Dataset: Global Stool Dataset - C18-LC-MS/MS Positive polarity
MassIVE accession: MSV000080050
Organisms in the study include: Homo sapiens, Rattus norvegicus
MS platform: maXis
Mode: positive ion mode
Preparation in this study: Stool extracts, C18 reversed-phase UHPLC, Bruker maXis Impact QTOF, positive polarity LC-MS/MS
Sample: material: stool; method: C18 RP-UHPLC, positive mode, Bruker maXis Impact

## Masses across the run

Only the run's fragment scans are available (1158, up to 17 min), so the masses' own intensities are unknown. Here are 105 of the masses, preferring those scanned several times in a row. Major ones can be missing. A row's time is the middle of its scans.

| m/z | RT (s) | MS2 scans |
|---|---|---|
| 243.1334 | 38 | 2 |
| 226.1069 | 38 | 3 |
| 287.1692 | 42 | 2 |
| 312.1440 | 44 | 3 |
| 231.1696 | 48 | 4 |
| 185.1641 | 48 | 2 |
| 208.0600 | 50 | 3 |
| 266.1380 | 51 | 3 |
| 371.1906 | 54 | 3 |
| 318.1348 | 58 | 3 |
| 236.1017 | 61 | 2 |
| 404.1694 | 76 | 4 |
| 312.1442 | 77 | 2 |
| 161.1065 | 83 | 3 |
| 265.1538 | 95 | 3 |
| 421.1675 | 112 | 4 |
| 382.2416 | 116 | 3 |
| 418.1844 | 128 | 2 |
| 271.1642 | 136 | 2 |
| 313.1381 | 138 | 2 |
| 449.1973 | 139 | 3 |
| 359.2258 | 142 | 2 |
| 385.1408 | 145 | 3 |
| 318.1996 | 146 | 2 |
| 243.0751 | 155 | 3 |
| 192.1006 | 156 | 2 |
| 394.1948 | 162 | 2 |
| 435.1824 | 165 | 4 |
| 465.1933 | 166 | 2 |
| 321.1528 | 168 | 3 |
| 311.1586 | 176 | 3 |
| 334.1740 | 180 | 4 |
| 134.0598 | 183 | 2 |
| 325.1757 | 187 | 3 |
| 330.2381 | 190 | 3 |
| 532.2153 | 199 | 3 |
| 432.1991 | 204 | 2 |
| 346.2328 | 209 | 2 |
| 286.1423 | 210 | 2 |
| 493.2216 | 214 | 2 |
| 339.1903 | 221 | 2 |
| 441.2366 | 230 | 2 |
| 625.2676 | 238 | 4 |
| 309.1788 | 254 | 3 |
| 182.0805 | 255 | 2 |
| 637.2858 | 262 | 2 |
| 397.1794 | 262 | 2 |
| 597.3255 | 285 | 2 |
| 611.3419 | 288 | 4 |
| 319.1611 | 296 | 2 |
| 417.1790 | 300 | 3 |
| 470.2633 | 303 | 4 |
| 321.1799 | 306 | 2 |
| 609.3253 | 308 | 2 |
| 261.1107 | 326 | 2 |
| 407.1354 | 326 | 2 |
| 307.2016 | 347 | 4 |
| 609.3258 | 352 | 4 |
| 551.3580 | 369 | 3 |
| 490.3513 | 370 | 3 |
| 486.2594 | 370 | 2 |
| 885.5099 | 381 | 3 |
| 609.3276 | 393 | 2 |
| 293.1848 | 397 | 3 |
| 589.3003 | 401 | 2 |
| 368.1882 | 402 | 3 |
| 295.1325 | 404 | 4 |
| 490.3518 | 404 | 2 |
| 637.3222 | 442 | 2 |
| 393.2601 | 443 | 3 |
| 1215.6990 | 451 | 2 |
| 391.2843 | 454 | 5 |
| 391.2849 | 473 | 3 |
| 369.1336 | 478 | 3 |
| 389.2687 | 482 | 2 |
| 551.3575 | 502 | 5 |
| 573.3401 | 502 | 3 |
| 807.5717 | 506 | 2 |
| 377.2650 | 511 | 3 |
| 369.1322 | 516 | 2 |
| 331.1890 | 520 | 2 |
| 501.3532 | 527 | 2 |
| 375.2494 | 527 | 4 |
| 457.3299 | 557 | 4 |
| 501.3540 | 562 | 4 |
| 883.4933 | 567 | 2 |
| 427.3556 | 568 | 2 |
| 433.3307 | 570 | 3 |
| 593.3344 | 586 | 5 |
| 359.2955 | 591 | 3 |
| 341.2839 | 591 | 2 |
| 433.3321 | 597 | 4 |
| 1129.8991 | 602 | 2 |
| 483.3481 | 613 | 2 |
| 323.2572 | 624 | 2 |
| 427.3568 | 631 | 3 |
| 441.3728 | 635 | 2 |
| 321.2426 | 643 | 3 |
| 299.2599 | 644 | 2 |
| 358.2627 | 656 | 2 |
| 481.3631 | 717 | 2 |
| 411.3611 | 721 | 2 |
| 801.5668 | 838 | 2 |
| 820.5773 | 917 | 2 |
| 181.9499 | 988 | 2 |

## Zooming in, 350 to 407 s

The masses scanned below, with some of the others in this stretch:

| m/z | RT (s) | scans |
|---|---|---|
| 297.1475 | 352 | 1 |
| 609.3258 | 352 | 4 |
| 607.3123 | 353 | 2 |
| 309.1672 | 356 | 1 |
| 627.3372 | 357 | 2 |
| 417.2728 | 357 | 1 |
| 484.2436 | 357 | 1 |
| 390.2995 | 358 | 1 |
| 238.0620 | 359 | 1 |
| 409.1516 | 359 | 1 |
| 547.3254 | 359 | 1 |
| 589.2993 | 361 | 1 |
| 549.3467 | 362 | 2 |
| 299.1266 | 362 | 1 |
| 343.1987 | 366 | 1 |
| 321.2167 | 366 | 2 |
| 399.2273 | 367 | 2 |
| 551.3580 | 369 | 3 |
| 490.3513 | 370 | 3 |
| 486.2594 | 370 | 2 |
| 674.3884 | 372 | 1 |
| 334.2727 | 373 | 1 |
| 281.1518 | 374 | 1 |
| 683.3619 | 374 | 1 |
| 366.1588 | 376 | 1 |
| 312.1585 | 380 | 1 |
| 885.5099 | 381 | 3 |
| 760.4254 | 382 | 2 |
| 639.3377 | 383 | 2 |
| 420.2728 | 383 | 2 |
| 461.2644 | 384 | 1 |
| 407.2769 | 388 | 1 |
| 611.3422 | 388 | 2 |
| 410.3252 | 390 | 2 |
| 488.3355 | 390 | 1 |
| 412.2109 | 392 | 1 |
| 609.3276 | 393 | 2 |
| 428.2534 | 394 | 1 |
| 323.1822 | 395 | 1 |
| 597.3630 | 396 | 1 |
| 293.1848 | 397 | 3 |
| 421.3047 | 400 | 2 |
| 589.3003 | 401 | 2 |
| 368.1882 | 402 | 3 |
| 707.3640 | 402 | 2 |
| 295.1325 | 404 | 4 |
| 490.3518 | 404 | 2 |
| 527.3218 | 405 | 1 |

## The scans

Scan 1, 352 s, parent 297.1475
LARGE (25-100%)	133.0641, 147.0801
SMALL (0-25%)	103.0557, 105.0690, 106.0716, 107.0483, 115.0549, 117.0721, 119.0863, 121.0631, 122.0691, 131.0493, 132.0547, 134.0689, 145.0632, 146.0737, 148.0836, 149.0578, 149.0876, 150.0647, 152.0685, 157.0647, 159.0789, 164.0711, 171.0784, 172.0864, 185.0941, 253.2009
Composition C19H21O3+; not identified further. Confidence 1.00.
Peak formulas, by exact mass: 149.0578 = C9H9O2+; 147.0801 = C10H11O+; 145.0632 = C10H9O+; 133.0641 = C9H9O+; 121.0631 = C8H9O+; 119.0863 = C9H11+; 115.0549 = C9H7+; 107.0483 = C7H7O+; 105.0690 = C8H9+

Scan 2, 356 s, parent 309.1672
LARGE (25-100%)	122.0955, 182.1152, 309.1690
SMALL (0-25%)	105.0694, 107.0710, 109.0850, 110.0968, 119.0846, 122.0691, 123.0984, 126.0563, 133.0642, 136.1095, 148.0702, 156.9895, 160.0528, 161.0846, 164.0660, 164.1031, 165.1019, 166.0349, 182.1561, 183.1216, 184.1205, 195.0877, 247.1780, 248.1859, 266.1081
Fragments with one fitting formula: 110.0968 C7H12N+, 105.0694 C8H9+.

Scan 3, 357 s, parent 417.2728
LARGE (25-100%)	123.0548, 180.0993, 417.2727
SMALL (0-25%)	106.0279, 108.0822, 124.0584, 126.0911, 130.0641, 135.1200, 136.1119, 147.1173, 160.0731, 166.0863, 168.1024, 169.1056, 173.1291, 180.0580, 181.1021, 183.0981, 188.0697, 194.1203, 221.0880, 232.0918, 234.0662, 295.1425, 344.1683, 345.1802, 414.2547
Fragments with one fitting formula: 147.1173 C11H15+, 136.1119 C9H14N+.

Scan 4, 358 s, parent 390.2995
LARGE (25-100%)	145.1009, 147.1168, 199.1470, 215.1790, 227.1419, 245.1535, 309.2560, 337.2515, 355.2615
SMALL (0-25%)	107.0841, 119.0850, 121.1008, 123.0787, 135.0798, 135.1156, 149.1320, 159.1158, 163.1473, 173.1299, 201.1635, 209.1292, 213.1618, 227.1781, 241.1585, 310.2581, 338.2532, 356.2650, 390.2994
Composition C24H40NO3+; not identified further. Confidence 0.98.
Structure candidates, most likely first: CC(CCC(=O)O)C1CCC2C3=CCC4CCCCC4(C)C3CC(=O)C21C as [M+NH4]+ (in silico) (0.07); CC(CCC(=O)O)C1CCC2C3CCC4CC(N)CCC4(C)C3CC(=O)C12C as [M+H]+ (in silico) (0.03); not listed (0.90)
Peak formulas, by exact mass: 390.2994 = C24H40NO3+ (precursor); 355.2615 = C24H35O2+ (H2O + NH3 lost); 337.2515 = C24H33O+ (2 H2O + NH3 lost); 309.2560 = C23H33+; 245.1535 = C16H21O2+; 227.1781 = C17H23+; 215.1790 = C16H23+; 213.1618 = C16H21+; 201.1635 = C15H21+; 199.1470 = C15H19+; 163.1473 = C12H19+; 159.1158 = C12H15+; 149.1320 = C11H17+; 147.1168 = C11H15+; 145.1009 = C11H13+; 135.1156 = C10H15+; 135.0798 = C9H11O+; 123.0787 = C8H11O+; 121.1008 = C9H13+; 119.0850 = C9H11+; 107.0841 = C8H11+

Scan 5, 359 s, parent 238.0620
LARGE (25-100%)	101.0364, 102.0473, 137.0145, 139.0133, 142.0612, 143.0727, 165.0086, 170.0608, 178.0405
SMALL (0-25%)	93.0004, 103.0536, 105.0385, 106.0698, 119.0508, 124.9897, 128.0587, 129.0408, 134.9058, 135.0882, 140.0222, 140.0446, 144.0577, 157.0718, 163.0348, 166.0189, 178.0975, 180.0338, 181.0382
Tentative composition C12H13ClNO2+.

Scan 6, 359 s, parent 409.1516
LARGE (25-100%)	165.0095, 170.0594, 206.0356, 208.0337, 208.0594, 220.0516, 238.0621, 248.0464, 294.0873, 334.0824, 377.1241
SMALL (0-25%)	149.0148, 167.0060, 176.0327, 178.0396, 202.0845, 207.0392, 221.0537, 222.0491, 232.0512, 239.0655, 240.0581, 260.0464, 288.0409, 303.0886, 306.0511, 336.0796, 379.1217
Level 2: amlodipine | C20H25ClN2O5 | [M+H]+ | CCOC(=O)C1=C(COCCN)NC(C)=C(C(=O)OC)C1c1ccccc1Cl The isomer CCOC(O)=C1C(COCCN)=NC(C)=C(C(=O)OC)C1c1ccccc1Cl fits about as well. Belongs to Organoheterocyclic compounds > Pyridines and derivatives.
Peak formulas, by exact mass: 377.1241 = C19H22ClN2O4+ (CH4O lost); 334.0824 = C17H17ClNO4+ (C3H9NO lost); 306.0511 = C15H13ClNO4+; 303.0886 = C16H16ClN2O2+; 294.0873 = C15H17ClNO3+; 260.0464 = C14H11ClNO2+; 248.0464 = C13H11ClNO2+; 238.0621 = C12H13ClNO2+; 232.0512 = C13H11ClNO+; 220.0516 = C12H11ClNO+; 208.0594 = C10H10NO4+; 206.0356 = C11H9ClNO+; 202.0845 = C12H12NO2+; 178.0396 = C10H9ClN+; 176.0327 = C9H6NO3+; 170.0594 = C11H8NO+; 165.0095 = C9H6ClO+; 149.0148 = C9H6Cl+

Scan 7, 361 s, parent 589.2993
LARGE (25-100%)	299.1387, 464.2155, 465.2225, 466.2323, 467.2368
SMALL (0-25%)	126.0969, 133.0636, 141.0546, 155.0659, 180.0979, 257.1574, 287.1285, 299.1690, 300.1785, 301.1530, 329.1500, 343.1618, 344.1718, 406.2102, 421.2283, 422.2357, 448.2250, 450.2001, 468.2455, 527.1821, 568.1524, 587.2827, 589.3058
C33H41N4O6+; most likely C33H40N4O6 as [M+H]+. No structure assigned. Confidence 0.92. Likely class: Tetrapyrroles and derivatives.
Peak formulas, by exact mass: 589.3058 = C33H41N4O6+ (precursor); 468.2455 = C26H34N3O5+; 465.2225 = C28H33O6+; 464.2155 = C26H30N3O5+; 450.2001 = C25H28N3O5+; 448.2250 = C31H30NO2+; 406.2102 = C24H28N3O3+; 301.1530 = C17H21N2O3+; 300.1785 = C15H26NO5+; 299.1690 = C13H23N4O4+; 299.1387 = C17H19N2O3+; 180.0979 = C5H14N3O4+; 155.0659 = C3H11N2O5+; 141.0546 = C7H9O3+; 133.0636 = C9H9O+

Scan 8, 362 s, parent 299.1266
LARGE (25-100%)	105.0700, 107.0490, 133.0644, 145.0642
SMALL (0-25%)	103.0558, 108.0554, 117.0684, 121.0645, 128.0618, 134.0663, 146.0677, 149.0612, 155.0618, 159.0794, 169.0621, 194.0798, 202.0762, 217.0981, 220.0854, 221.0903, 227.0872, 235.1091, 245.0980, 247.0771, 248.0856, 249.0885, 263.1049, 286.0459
Level 3: C18H18O4 | [M+H]+ | Enterolactone or isomer | O=C1OCC(Cc2cccc(O)c2)C1Cc1cccc(O)c1.
Peak formulas, by exact mass: 263.1049 = C18H15O2+ (2 H2O lost); 235.1091 = C17H15O+ (CH2O2 + H2O lost); 159.0794 = C11H11O+; 145.0642 = C10H9O+; 133.0644 = C9H9O+; 121.0645 = C8H9O+; 107.0490 = C7H7O+; 105.0700 = C8H9+

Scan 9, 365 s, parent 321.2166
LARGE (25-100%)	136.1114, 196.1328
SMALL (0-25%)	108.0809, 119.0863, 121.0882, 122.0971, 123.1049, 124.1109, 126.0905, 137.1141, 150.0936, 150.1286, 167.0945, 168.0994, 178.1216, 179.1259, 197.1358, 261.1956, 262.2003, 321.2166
Tentative composition C18H29N2O3+. Confidence 0.81.
Peak formulas, by exact mass: 321.2166 = C18H29N2O3+ (precursor); 261.1956 = C16H25N2O+ (C2H4O2 lost); 196.1328 = C11H18NO2+; 178.1216 = C11H16NO+; 136.1114 = C9H14N+; 126.0905 = C7H12NO+; 119.0863 = C9H11+; 108.0809 = C7H10N+

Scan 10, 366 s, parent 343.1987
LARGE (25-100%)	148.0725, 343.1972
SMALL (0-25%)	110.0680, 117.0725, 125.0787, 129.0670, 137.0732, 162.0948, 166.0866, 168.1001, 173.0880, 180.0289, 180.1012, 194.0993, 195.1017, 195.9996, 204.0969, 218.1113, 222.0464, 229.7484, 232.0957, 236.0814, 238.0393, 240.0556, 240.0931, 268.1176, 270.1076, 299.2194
Tentative composition C18H28N2NaO3+. This ion alone may not settle the call.

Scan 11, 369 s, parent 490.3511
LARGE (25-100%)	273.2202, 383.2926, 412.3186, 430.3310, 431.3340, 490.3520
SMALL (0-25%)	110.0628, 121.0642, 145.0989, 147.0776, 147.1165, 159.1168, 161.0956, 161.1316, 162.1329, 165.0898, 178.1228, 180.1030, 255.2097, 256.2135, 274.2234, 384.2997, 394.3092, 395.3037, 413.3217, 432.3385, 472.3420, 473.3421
Composition C29H48NO5+; not identified further. Confidence 1.00.
Peak formulas, by exact mass: 490.3520 = C29H48NO5+ (precursor); 472.3420 = C29H46NO4+ (H2O lost); 430.3310 = C27H44NO3+ (C2H4O2 lost); 412.3186 = C27H42NO2+ (C2H6O3 lost); 394.3092 = C27H40NO+; 383.2926 = C26H39O2+; 273.2202 = C19H29O+; 255.2097 = C19H27+; 178.1228 = C11H16NO+; 165.0898 = C10H13O2+; 161.1316 = C12H17+; 161.0956 = C11H13O+; 159.1168 = C12H15+; 147.1165 = C11H15+; 121.0642 = C8H9O+

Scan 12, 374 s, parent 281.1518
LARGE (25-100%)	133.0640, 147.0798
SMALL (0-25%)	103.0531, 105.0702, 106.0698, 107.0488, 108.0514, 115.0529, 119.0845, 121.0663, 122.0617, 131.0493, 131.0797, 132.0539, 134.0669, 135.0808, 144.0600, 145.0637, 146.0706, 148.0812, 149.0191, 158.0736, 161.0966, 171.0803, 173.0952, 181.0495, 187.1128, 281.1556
Composition C19H21O2+; not identified further. Confidence 1.00.
Peak formulas, by exact mass: 281.1556 = C19H21O2+ (precursor); 173.0952 = C12H13O+; 161.0966 = C11H13O+; 147.0798 = C10H11O+; 145.0637 = C10H9O+; 135.0808 = C9H11O+; 133.0640 = C9H9O+; 119.0845 = C9H11+; 107.0488 = C7H7O+; 105.0702 = C8H9+

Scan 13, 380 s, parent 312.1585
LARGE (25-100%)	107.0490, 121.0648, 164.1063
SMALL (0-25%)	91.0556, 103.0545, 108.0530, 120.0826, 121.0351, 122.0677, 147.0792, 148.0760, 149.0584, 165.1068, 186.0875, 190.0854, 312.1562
Tentative composition C19H22NO3+. This ion alone may not settle the call. Confidence 0.68.
Peak formulas, by exact mass: 312.1562 = C19H22NO3+ (precursor); 190.0854 = C11H12NO2+; 164.1063 = C10H14NO+; 149.0584 = C9H9O2+; 147.0792 = C10H11O+; 121.0648 = C8H9O+; 107.0490 = C7H7O+; 103.0545 = C8H7+

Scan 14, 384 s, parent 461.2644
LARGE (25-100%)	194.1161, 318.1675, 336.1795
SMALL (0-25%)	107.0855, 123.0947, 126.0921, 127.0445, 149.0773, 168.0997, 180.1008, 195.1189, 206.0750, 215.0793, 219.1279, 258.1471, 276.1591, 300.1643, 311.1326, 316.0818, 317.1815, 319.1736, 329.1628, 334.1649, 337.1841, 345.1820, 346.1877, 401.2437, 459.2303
Fragments with one fitting formula: 126.0921 C7H12NO+, 107.0855 C8H11+.

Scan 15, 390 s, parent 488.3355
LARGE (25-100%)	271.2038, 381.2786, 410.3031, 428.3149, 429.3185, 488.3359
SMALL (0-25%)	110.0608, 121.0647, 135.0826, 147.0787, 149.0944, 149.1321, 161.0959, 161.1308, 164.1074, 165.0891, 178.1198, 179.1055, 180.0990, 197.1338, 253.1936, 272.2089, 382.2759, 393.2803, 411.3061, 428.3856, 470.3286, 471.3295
C29H46NO5+; most likely C29H45NO5 as [M+H]+. No structure assigned. Confidence 0.95. Likely class: Steroids and steroid derivatives.
Peak formulas, by exact mass: 488.3359 = C29H46NO5+ (precursor); 428.3149 = C27H42NO3+ (C2H4O2 lost); 410.3031 = C27H40NO2+ (C2H6O3 lost); 393.2803 = C27H37O2+; 381.2786 = C26H37O2+; 271.2038 = C19H27O+; 253.1936 = C19H25+; 179.1055 = C11H15O2+; 165.0891 = C10H13O2+; 161.1308 = C12H17+; 161.0959 = C11H13O+; 149.1321 = C11H17+; 149.0944 = C10H13O+; 121.0647 = C8H9O+; 110.0608 = C6H8NO+

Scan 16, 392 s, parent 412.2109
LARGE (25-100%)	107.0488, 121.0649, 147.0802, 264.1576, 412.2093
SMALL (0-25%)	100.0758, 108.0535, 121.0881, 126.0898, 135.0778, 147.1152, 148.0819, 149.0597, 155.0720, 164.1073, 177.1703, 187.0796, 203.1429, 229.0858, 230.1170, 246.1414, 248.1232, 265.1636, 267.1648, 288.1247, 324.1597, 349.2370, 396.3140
Tentative composition C24H30NO5+. Confidence 0.57.
Peak formulas, by exact mass: 412.2093 = C24H30NO5+ (precursor); 324.1597 = C20H22NO3+ (C4H8O2 lost); 264.1576 = C15H22NO3+; 230.1170 = C14H16NO2+; 229.0858 = C14H13O3+; 203.1429 = C14H19O+; 164.1073 = C10H14NO+; 149.0597 = C9H9O2+; 147.1152 = C11H15+; 147.0802 = C10H11O+; 126.0898 = C7H12NO+; 121.0649 = C8H9O+; 107.0488 = C7H7O+; 100.0758 = C5H10NO+

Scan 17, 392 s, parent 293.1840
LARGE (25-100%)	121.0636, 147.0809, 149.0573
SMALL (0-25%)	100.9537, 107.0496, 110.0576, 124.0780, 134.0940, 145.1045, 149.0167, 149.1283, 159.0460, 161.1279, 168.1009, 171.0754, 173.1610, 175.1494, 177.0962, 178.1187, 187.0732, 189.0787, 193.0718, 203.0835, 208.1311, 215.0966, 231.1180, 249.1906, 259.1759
Tentative composition C16H25N2O3+. This scan alone may not settle the call.

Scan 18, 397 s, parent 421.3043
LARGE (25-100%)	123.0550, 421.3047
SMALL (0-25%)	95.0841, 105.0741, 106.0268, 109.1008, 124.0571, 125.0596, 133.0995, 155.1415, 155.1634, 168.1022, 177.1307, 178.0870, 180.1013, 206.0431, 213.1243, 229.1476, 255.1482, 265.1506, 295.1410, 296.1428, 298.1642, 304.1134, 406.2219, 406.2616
Candidate ion formulas, none certain: C24H41N2O4+ 0.43.

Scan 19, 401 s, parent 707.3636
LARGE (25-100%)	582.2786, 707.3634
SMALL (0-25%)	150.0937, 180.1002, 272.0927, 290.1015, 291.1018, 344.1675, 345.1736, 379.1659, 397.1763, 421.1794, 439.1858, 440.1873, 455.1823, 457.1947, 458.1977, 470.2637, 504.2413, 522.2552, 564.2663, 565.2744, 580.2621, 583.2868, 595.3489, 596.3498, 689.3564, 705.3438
Candidate ion formulas, none certain: C38H51N4O9+ 0.13.

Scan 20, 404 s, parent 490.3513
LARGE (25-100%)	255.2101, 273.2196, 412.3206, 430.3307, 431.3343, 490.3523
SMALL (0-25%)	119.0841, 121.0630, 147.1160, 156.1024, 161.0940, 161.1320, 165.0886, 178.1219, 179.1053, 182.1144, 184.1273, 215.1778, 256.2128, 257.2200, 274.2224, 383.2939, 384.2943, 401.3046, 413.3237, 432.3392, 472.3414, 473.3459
C29H48NO5+; most likely C29H47NO5 as [M+H]+. No structure assigned. Confidence 0.94.
Structure candidates for C29H47NO5 [M+H]+, most likely first: CC(=O)OC1CC(CO)CNC12OC1CC3C4CCC5CC(O)CCC5(C)C4CCC3(C)C1C2C (in silico) (0.15); CC(=O)OC1CCC2(C)C(CCC3C2CCC2(C)C3CC3OC4(NCC(CO)CC4O)C(C)C32)C1 (in silico) (0.03); not listed (0.82)
Peak formulas, by exact mass: 490.3523 = C29H48NO5+ (precursor); 472.3414 = C29H46NO4+ (H2O lost); 430.3307 = C27H44NO3+ (C2H4O2 lost); 412.3206 = C27H42NO2+ (C2H6O3 lost); 401.3046 = C26H41O3+ (C3H7NO2 lost); 383.2939 = C26H39O2+; 273.2196 = C19H29O+; 255.2101 = C19H27+; 179.1053 = C11H15O2+; 178.1219 = C11H16NO+; 161.1320 = C12H17+; 147.1160 = C11H15+; 121.0630 = C8H9O+; 119.0841 = C9H11+

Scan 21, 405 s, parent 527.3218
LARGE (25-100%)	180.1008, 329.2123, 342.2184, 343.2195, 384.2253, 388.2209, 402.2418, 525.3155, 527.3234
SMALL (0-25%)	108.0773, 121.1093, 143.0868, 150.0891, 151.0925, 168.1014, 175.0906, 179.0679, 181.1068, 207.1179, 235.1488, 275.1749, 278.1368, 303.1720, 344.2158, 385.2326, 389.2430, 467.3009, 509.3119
Tentative composition C29H43N4O5+. This scan alone may not settle the call. Confidence 0.71.
Peak formulas, by exact mass: 527.3234 = C29H43N4O5+ (precursor); 509.3119 = C29H41N4O4+ (H2O lost); 467.3009 = C27H39N4O3+ (C2H4O2 lost); 402.2418 = C27H32NO2+; 388.2209 = C21H30N3O4+; 385.2326 = C24H33O4+; 384.2253 = C22H30N3O3+; 344.2158 = C16H30N3O5+; 342.2184 = C20H28N3O2+; 303.1720 = C22H23O+; 278.1368 = C15H20NO4+; 275.1749 = C16H23N2O2+; 235.1488 = C18H19+; 180.1008 = C10H14NO2+; 168.1014 = C9H14NO2+

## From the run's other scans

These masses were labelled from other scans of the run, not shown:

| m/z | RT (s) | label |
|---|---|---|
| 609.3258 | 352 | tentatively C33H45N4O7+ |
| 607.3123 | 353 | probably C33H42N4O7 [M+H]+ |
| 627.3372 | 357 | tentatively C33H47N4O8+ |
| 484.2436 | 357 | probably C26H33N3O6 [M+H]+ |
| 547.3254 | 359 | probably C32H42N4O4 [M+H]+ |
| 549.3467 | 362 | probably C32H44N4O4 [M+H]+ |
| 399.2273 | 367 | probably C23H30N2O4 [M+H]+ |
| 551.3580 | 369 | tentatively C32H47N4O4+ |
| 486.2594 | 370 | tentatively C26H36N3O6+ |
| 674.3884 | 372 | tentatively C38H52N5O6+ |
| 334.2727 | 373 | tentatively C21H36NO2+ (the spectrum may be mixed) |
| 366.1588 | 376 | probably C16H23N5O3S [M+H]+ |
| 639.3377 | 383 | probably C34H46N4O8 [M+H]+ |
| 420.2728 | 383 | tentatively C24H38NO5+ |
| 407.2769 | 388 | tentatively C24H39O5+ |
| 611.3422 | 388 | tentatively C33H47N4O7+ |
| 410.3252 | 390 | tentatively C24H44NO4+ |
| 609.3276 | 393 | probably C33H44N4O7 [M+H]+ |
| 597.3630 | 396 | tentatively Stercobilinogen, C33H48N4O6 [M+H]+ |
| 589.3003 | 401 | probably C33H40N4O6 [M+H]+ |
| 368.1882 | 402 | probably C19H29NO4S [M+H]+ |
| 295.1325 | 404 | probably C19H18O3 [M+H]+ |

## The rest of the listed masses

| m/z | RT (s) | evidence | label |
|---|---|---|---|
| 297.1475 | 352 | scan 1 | C19H21O3+ |
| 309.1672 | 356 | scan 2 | unknown |
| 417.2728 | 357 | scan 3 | unknown |
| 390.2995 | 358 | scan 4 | C24H40NO3+ |
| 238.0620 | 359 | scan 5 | tentatively C12H13ClNO2+ |
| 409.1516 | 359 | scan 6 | putatively amlodipine or an isomer, C20H25ClN2O5 [M+H]+ |
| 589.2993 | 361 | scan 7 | probably C33H40N4O6 [M+H]+ |
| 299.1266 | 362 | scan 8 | tentatively Enterolactone or an isomer, C18H18O4 [M+H]+ |
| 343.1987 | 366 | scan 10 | tentatively C18H28N2NaO3+ |
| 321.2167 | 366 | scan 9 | tentatively C18H29N2O3+ |
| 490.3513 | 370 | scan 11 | C29H48NO5+ |
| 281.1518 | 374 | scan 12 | C19H21O2+ |
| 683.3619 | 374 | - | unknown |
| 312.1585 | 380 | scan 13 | tentatively C19H22NO3+ |
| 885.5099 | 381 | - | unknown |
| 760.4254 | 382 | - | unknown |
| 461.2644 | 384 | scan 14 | unknown |
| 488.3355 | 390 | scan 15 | probably C29H45NO5 [M+H]+ |
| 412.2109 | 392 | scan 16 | tentatively C24H30NO5+ |
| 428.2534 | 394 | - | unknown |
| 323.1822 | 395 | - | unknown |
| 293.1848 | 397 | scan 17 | tentatively C16H25N2O3+ |
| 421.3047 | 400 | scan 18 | unknown |
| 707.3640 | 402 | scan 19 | unknown |
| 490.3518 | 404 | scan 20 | probably C29H47NO5 [M+H]+ |
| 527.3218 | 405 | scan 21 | tentatively C29H43N4O5+ |